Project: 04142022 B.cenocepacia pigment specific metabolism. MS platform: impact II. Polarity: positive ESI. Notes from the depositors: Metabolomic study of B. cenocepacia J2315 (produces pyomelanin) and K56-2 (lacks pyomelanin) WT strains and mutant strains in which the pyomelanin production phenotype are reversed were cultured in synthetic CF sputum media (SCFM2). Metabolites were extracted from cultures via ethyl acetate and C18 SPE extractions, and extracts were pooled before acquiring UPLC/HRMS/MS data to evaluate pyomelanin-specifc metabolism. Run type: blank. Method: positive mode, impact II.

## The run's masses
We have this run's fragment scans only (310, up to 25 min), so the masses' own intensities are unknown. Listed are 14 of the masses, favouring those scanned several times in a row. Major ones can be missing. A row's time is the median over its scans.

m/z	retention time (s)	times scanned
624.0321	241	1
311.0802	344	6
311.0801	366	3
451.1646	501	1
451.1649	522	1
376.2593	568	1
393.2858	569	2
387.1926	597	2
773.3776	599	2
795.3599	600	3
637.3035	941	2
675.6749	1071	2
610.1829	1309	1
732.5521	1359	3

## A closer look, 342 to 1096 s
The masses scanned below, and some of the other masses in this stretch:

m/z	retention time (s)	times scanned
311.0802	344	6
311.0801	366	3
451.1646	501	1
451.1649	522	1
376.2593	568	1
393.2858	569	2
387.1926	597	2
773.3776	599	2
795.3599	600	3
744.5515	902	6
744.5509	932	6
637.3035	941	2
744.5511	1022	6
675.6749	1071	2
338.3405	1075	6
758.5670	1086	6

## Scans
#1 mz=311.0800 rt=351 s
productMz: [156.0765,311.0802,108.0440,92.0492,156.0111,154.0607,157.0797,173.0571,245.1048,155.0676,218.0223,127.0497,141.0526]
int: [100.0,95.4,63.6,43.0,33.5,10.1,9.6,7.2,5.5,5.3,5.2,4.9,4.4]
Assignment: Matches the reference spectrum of Sulfadimethoxine. Formula C12H14N4O4S, ion [M+H]+, structure COc1cc(NS(=O)(=O)c2ccc(N)cc2)nc(OC)n1. Could also be Sulfadoxine (COc1ncnc(NS(=O)(=O)c2ccc(N)cc2)c1OC). Compound class: Benzenoids > Benzene and substituted derivatives.
Annotated peaks:
- 311.0802 C12H15N4O4S+ (precursor)
- 245.1048 C12H13N4O2+ (loss of H2O2S)
- 218.0223 C6H8N3O4S+ (loss of C6H7N)
- 156.0765 C6H10N3O2+
- 156.0111 C6H6NO2S+
- 154.0607 C6H8N3O2+
- 127.0497 C5H7N2O2+
- 108.0440 C6H6NO+
- 92.0492 C6H6N+

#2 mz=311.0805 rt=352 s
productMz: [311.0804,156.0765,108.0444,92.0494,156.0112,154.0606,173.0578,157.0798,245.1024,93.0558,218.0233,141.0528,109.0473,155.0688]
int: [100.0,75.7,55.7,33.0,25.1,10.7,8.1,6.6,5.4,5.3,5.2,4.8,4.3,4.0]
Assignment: [M+H]+ of Sulfadimethoxine (C12H14N4O4S); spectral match. COc1cc(NS(=O)(=O)c2ccc(N)cc2)nc(OC)n1 The isomer Sulfadoxine (COc1ncnc(NS(=O)(=O)c2ccc(N)cc2)c1OC) fits about as well. Compound class: Benzene and substituted derivatives.
Annotated peaks:
- 311.0804 C12H15N4O4S+ (precursor)
- 245.1024 C12H13N4O2+ (loss of H2O2S)
- 218.0233 C6H8N3O4S+ (loss of C6H7N)
- 156.0765 C6H10N3O2+
- 156.0112 C6H6NO2S+
- 154.0606 C6H8N3O2+
- 108.0444 C6H6NO+
- 93.0558 C3H9O3+
- 92.0494 C6H6N+

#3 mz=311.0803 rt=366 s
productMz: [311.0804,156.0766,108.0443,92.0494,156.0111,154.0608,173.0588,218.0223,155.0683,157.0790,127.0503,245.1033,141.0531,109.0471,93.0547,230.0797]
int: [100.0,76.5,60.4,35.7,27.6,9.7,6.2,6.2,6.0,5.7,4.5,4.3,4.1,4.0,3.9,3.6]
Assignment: C12H14N4O4S, seen as [M+H]+. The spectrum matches Sulfadimethoxine, COc1cc(NS(=O)(=O)c2ccc(N)cc2)nc(OC)n1 (MSI level 2). Could also be Sulfadoxine (COc1ncnc(NS(=O)(=O)c2ccc(N)cc2)c1OC). Compound class: Benzenoids > Benzene and substituted derivatives.
Annotated peaks:
- 311.0804 C12H15N4O4S+ (precursor)
- 245.1033 C12H13N4O2+ (loss of H2O2S)
- 218.0223 C6H8N3O4S+ (loss of C6H7N)
- 156.0766 C6H10N3O2+
- 156.0111 C6H6NO2S+
- 154.0608 C6H8N3O2+
- 127.0503 C5H7N2O2+
- 108.0443 C6H6NO+
- 92.0494 C6H6N+

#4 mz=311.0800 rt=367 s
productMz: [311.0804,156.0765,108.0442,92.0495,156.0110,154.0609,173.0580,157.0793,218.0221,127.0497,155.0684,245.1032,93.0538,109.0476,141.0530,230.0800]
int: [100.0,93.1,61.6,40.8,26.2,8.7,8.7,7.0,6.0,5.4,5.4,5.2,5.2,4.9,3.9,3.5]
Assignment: [M+H]+ of Sulfadimethoxine (C12H14N4O4S); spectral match. COc1cc(NS(=O)(=O)c2ccc(N)cc2)nc(OC)n1 The spectrum does not separate it from Sulfadoxine (COc1ncnc(NS(=O)(=O)c2ccc(N)cc2)c1OC). Belongs to Benzenoids > Benzene and substituted derivatives.
Annotated peaks:
- 311.0804 C12H15N4O4S+ (precursor)
- 245.1032 C12H13N4O2+ (loss of H2O2S)
- 218.0221 C6H8N3O4S+ (loss of C6H7N)
- 156.0765 C6H10N3O2+
- 156.0110 C6H6NO2S+
- 154.0609 C6H8N3O2+
- 127.0497 C5H7N2O2+
- 108.0442 C6H6NO+
- 92.0495 C6H6N+

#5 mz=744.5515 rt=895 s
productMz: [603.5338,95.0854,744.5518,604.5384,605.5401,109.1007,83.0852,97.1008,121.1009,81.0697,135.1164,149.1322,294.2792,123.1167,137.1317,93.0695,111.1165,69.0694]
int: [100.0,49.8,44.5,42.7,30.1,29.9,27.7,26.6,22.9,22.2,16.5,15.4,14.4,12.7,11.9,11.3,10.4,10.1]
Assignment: [M+H]+ of PE 36:2, C41H78NO8P (rule-based lipid annotation).
Annotated peaks:
- 744.5518 C41H79NO8P+ (precursor)
- 603.5338 C39H71O4+
- 294.2792 C19H36NO+
- 149.1322 C11H17+
- 137.1317 C10H17+
- 135.1164 C10H15+
- 123.1167 C9H15+
- 121.1009 C9H13+
- 111.1165 C8H15+
- 109.1007 C8H13+
- 97.1008 C7H13+
- 95.0854 C7H11+
- 93.0695 C7H9+
- 83.0852 C6H11+
- 81.0697 C6H9+
- 69.0694 C5H9+

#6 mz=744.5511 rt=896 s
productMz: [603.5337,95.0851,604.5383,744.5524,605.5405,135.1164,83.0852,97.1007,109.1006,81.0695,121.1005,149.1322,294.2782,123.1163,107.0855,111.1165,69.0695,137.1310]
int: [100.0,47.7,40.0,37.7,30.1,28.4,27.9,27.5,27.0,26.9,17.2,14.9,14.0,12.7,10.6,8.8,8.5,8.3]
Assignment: PE 36:2, C41H78NO8P, [M+H]+; phosphatidylethanolamine by its class-specific fragments.
Annotated peaks:
- 744.5524 C41H79NO8P+ (precursor)
- 603.5337 C39H71O4+
- 294.2782 C19H36NO+
- 149.1322 C11H17+
- 137.1310 C10H17+
- 135.1164 C10H15+
- 123.1163 C9H15+
- 121.1005 C9H13+
- 111.1165 C8H15+
- 109.1006 C8H13+
- 107.0855 C8H11+
- 97.1007 C7H13+
- 95.0851 C7H11+
- 83.0852 C6H11+
- 81.0695 C6H9+
- 69.0695 C5H9+

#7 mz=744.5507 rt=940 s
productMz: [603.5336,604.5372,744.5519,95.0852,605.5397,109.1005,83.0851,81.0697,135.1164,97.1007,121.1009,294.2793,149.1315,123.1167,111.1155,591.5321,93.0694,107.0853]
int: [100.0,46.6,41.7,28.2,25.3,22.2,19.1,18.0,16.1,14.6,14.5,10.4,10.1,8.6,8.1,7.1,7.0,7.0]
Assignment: Fragments are those of a phosphatidylethanolamine. Mass fits PE 36:2, C41H78NO8P, as [M+H]+.
Annotated peaks:
- 744.5519 C41H79NO8P+ (precursor)
- 603.5336 C39H71O4+
- 591.5321 C38H71O4+
- 294.2793 C19H36NO+
- 149.1315 C11H17+
- 135.1164 C10H15+
- 123.1167 C9H15+
- 121.1009 C9H13+
- 111.1155 C8H15+
- 109.1005 C8H13+
- 107.0853 C8H11+
- 97.1007 C7H13+
- 95.0852 C7H11+
- 93.0694 C7H9+
- 83.0851 C6H11+
- 81.0697 C6H9+

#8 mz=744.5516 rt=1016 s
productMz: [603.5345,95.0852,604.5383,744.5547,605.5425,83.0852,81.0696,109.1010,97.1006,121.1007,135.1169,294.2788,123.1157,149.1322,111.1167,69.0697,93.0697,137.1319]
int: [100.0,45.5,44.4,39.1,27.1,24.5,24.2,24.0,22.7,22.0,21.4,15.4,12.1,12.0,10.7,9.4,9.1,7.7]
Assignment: phosphatidylethanolamine; PE 36:2; C41H78NO8P; [M+H]+.
Annotated peaks:
- 744.5547 C41H79NO8P+ (precursor)
- 603.5345 C39H71O4+
- 294.2788 C19H36NO+
- 149.1322 C11H17+
- 137.1319 C10H17+
- 135.1169 C10H15+
- 123.1157 C9H15+
- 121.1007 C9H13+
- 111.1167 C8H15+
- 109.1010 C8H13+
- 97.1006 C7H13+
- 95.0852 C7H11+
- 93.0697 C7H9+
- 83.0852 C6H11+
- 81.0696 C6H9+
- 69.0697 C5H9+

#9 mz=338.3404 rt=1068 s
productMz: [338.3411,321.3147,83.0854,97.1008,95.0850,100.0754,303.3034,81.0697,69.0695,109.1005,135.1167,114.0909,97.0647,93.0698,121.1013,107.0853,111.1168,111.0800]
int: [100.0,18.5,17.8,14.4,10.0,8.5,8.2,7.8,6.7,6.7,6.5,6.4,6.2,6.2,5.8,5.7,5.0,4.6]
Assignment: Ion formula C22H44NO+; adduct and structure open. Estimated probability 1.00. Class: Fatty Acyls. Possibly formed in the source.
Annotated peaks:
- 338.3411 C22H44NO+ (precursor)
- 321.3147 C22H41O+ (loss of NH3)
- 303.3034 C22H39+ (loss of H2O + NH3)
- 135.1167 C10H15+
- 121.1013 C9H13+
- 114.0909 C6H12NO+
- 111.1168 C8H15+
- 111.0800 C7H11O+
- 109.1005 C8H13+
- 107.0853 C8H11+
- 100.0754 C5H10NO+
- 97.1008 C7H13+
- 97.0647 C6H9O+
- 95.0850 C7H11+
- 93.0698 C7H9+
- 83.0854 C6H11+
- 81.0697 C6H9+
- 69.0695 C5H9+

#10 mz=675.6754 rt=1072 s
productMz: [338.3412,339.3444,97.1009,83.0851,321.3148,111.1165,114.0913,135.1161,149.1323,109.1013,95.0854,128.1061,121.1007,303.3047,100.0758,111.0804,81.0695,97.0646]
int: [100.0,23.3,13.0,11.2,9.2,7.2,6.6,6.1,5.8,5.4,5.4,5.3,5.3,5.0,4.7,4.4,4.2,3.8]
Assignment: Ion formula C44H87N2O2+; adduct and structure open. Estimated probability 0.99. Class: Fatty Acyls.
Annotated peaks:
- 338.3412 C22H44NO+
- 321.3148 C22H41O+
- 303.3047 C22H39+
- 149.1323 C11H17+
- 135.1161 C10H15+
- 128.1061 C7H14NO+
- 121.1007 C9H13+
- 114.0913 C6H12NO+
- 111.1165 C8H15+
- 111.0804 C7H11O+
- 109.1013 C8H13+
- 100.0758 C5H10NO+
- 97.1009 C7H13+
- 95.0854 C7H11+
- 83.0851 C6H11+
- 81.0695 C6H9+

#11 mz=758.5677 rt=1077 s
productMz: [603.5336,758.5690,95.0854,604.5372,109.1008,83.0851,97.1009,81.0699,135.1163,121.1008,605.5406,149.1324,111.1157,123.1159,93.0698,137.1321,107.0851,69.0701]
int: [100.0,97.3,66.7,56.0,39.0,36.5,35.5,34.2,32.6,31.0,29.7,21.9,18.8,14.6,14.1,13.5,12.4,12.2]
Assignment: Ion formula probably C42H81NO8P+.
Annotated peaks:
- 758.5690 C42H81NO8P+ (precursor)
- 604.5372 C35H75NO4P+
- 603.5336 C39H71O4+
- 149.1324 C11H17+
- 137.1321 C10H17+
- 135.1163 C10H15+
- 123.1159 C9H15+
- 121.1008 C9H13+
- 111.1157 C8H15+
- 109.1008 C8H13+
- 107.0851 C8H11+
- 97.1009 C7H13+
- 95.0854 C7H11+
- 93.0698 C7H9+
- 83.0851 C6H11+
- 81.0699 C6H9+
- 69.0701 C5H9+

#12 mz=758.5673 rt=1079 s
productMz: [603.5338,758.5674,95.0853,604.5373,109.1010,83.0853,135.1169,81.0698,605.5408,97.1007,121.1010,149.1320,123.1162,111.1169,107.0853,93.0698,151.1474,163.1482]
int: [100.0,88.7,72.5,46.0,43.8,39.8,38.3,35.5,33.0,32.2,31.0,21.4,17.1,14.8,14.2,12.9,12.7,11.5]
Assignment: Ion formula probably C42H81NO8P+.
Annotated peaks:
- 758.5674 C42H81NO8P+ (precursor)
- 603.5338 C39H71O4+
- 163.1482 C12H19+
- 151.1474 C11H19+
- 149.1320 C11H17+
- 135.1169 C10H15+
- 123.1162 C9H15+
- 121.1010 C9H13+
- 111.1169 C8H15+
- 109.1010 C8H13+
- 107.0853 C8H11+
- 97.1007 C7H13+
- 95.0853 C7H11+
- 93.0698 C7H9+
- 83.0853 C6H11+
- 81.0698 C6H9+

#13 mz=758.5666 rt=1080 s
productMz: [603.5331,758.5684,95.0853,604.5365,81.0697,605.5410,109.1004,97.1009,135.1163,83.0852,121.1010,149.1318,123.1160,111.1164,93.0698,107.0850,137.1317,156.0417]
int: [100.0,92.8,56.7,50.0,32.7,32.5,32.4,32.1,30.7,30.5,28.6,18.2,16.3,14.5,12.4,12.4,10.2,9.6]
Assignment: Ion formula C42H81NO8P+; adduct and structure open. Estimated probability 0.99. Class: Glycerophospholipids.
Annotated peaks:
- 758.5684 C42H81NO8P+ (precursor)
- 603.5331 C39H71O4+
- 156.0417 C3H11NO4P+
- 149.1318 C11H17+
- 137.1317 C10H17+
- 135.1163 C10H15+
- 123.1160 C9H15+
- 121.1010 C9H13+
- 111.1164 C8H15+
- 109.1004 C8H13+
- 107.0850 C8H11+
- 97.1009 C7H13+
- 95.0853 C7H11+
- 93.0698 C7H9+
- 83.0852 C6H11+
- 81.0697 C6H9+

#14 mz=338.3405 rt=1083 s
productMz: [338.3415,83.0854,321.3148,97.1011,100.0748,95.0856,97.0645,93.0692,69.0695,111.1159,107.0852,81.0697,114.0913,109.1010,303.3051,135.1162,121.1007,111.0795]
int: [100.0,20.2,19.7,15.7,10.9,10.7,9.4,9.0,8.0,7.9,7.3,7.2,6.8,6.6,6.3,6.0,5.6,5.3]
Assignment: C22H44NO+; most likely C22H43NO as [M+H]+. No structure assigned. Estimated probability 0.95. Class: Fatty Acyls.
Annotated peaks:
- 338.3415 C22H44NO+ (precursor)
- 321.3148 C22H41O+ (loss of NH3)
- 303.3051 C22H39+ (loss of H2O + NH3)
- 135.1162 C10H15+
- 121.1007 C9H13+
- 114.0913 C6H12NO+
- 111.1159 C8H15+
- 111.0795 C7H11O+
- 109.1010 C8H13+
- 107.0852 C8H11+
- 100.0748 C5H10NO+
- 97.1011 C7H13+
- 97.0645 C6H9O+
- 95.0856 C7H11+
- 93.0692 C7H9+
- 83.0854 C6H11+
- 81.0697 C6H9+
- 69.0695 C5H9+

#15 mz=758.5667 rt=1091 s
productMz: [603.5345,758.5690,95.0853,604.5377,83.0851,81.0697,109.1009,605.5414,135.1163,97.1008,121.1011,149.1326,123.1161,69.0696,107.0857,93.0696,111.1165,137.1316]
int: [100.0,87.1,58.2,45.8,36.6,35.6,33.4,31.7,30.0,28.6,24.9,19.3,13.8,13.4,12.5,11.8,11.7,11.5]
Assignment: Ion formula probably C42H81NO8P+.
Annotated peaks:
- 758.5690 C42H81NO8P+ (precursor)
- 603.5345 C39H71O4+
- 149.1326 C11H17+
- 137.1316 C10H17+
- 135.1163 C10H15+
- 123.1161 C9H15+
- 121.1011 C9H13+
- 111.1165 C8H15+
- 109.1009 C8H13+
- 107.0857 C8H11+
- 97.1008 C7H13+
- 95.0853 C7H11+
- 93.0696 C7H9+
- 83.0851 C6H11+
- 81.0697 C6H9+
- 69.0696 C5H9+

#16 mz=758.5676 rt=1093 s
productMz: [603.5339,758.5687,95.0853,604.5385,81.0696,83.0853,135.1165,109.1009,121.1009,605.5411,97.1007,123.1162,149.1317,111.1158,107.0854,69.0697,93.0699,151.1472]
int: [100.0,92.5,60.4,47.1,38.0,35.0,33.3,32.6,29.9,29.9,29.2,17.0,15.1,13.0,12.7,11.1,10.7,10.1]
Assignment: Ion formula probably C42H81NO8P+.
Annotated peaks:
- 758.5687 C42H81NO8P+ (precursor)
- 603.5339 C39H71O4+
- 151.1472 C11H19+
- 149.1317 C11H17+
- 135.1165 C10H15+
- 123.1162 C9H15+
- 121.1009 C9H13+
- 111.1158 C8H15+
- 109.1009 C8H13+
- 107.0854 C8H11+
- 97.1007 C7H13+
- 95.0853 C7H11+
- 93.0699 C7H9+
- 83.0853 C6H11+
- 81.0696 C6H9+
- 69.0697 C5H9+

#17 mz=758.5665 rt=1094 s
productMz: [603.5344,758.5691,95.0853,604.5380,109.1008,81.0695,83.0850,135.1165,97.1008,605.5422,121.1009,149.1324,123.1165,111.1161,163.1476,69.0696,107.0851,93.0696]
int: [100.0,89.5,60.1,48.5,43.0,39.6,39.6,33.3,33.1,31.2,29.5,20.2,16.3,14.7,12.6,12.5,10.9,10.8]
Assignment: Ion formula probably C42H81NO8P+.
Annotated peaks:
- 758.5691 C42H81NO8P+ (precursor)
- 603.5344 C39H71O4+
- 163.1476 C12H19+
- 149.1324 C11H17+
- 135.1165 C10H15+
- 123.1165 C9H15+
- 121.1009 C9H13+
- 111.1161 C8H15+
- 109.1008 C8H13+
- 107.0851 C8H11+
- 97.1008 C7H13+
- 95.0853 C7H11+
- 93.0696 C7H9+
- 83.0850 C6H11+
- 81.0695 C6H9+
- 69.0696 C5H9+

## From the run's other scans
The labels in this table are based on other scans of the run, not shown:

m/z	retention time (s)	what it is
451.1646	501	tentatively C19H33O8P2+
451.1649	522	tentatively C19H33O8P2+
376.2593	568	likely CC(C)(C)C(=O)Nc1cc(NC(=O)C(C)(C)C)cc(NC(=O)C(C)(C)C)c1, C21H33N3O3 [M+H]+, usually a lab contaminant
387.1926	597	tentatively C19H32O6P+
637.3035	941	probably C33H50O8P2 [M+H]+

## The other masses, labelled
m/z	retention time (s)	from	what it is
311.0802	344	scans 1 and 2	putatively Sulfadimethoxine or an isomer, C12H14N4O4S [M+H]+, often an added standard
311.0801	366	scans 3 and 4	putatively Sulfadimethoxine or an isomer, C12H14N4O4S [M+H]+, often an added standard
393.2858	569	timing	probably [M+NH4]+ of the molecule that gives 376.2593 (C21H33N3O3), usually a lab contaminant
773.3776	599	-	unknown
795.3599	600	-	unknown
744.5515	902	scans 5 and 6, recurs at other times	PE 36:2, C41H78NO8P [M+H]+ (perhaps background, or a peak's tail)
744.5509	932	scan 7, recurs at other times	PE 36:2, C41H78NO8P [M+H]+ (perhaps background, or a peak's tail)
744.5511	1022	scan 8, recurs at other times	PE 36:2, C41H78NO8P [M+H]+ (perhaps background, or a peak's tail)
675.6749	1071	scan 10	C44H87N2O2+
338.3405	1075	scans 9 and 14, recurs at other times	probably C22H43NO [M+H]+ (perhaps background, or a peak's tail)
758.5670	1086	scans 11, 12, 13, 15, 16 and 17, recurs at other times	tentatively C42H81NO8P+ (perhaps background, or a peak's tail)

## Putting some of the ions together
- At 568 s, 2 masses probably come from one molecule, likely CC(C)(C)C(=O)Nc1cc(NC(=O)C(C)(C)C)cc(NC(=O)C(C)(C)C)c1 (C21H33N3O3), usually a lab contaminant: 376.2593 [M+H]+ and 393.2858 [M+NH4]+.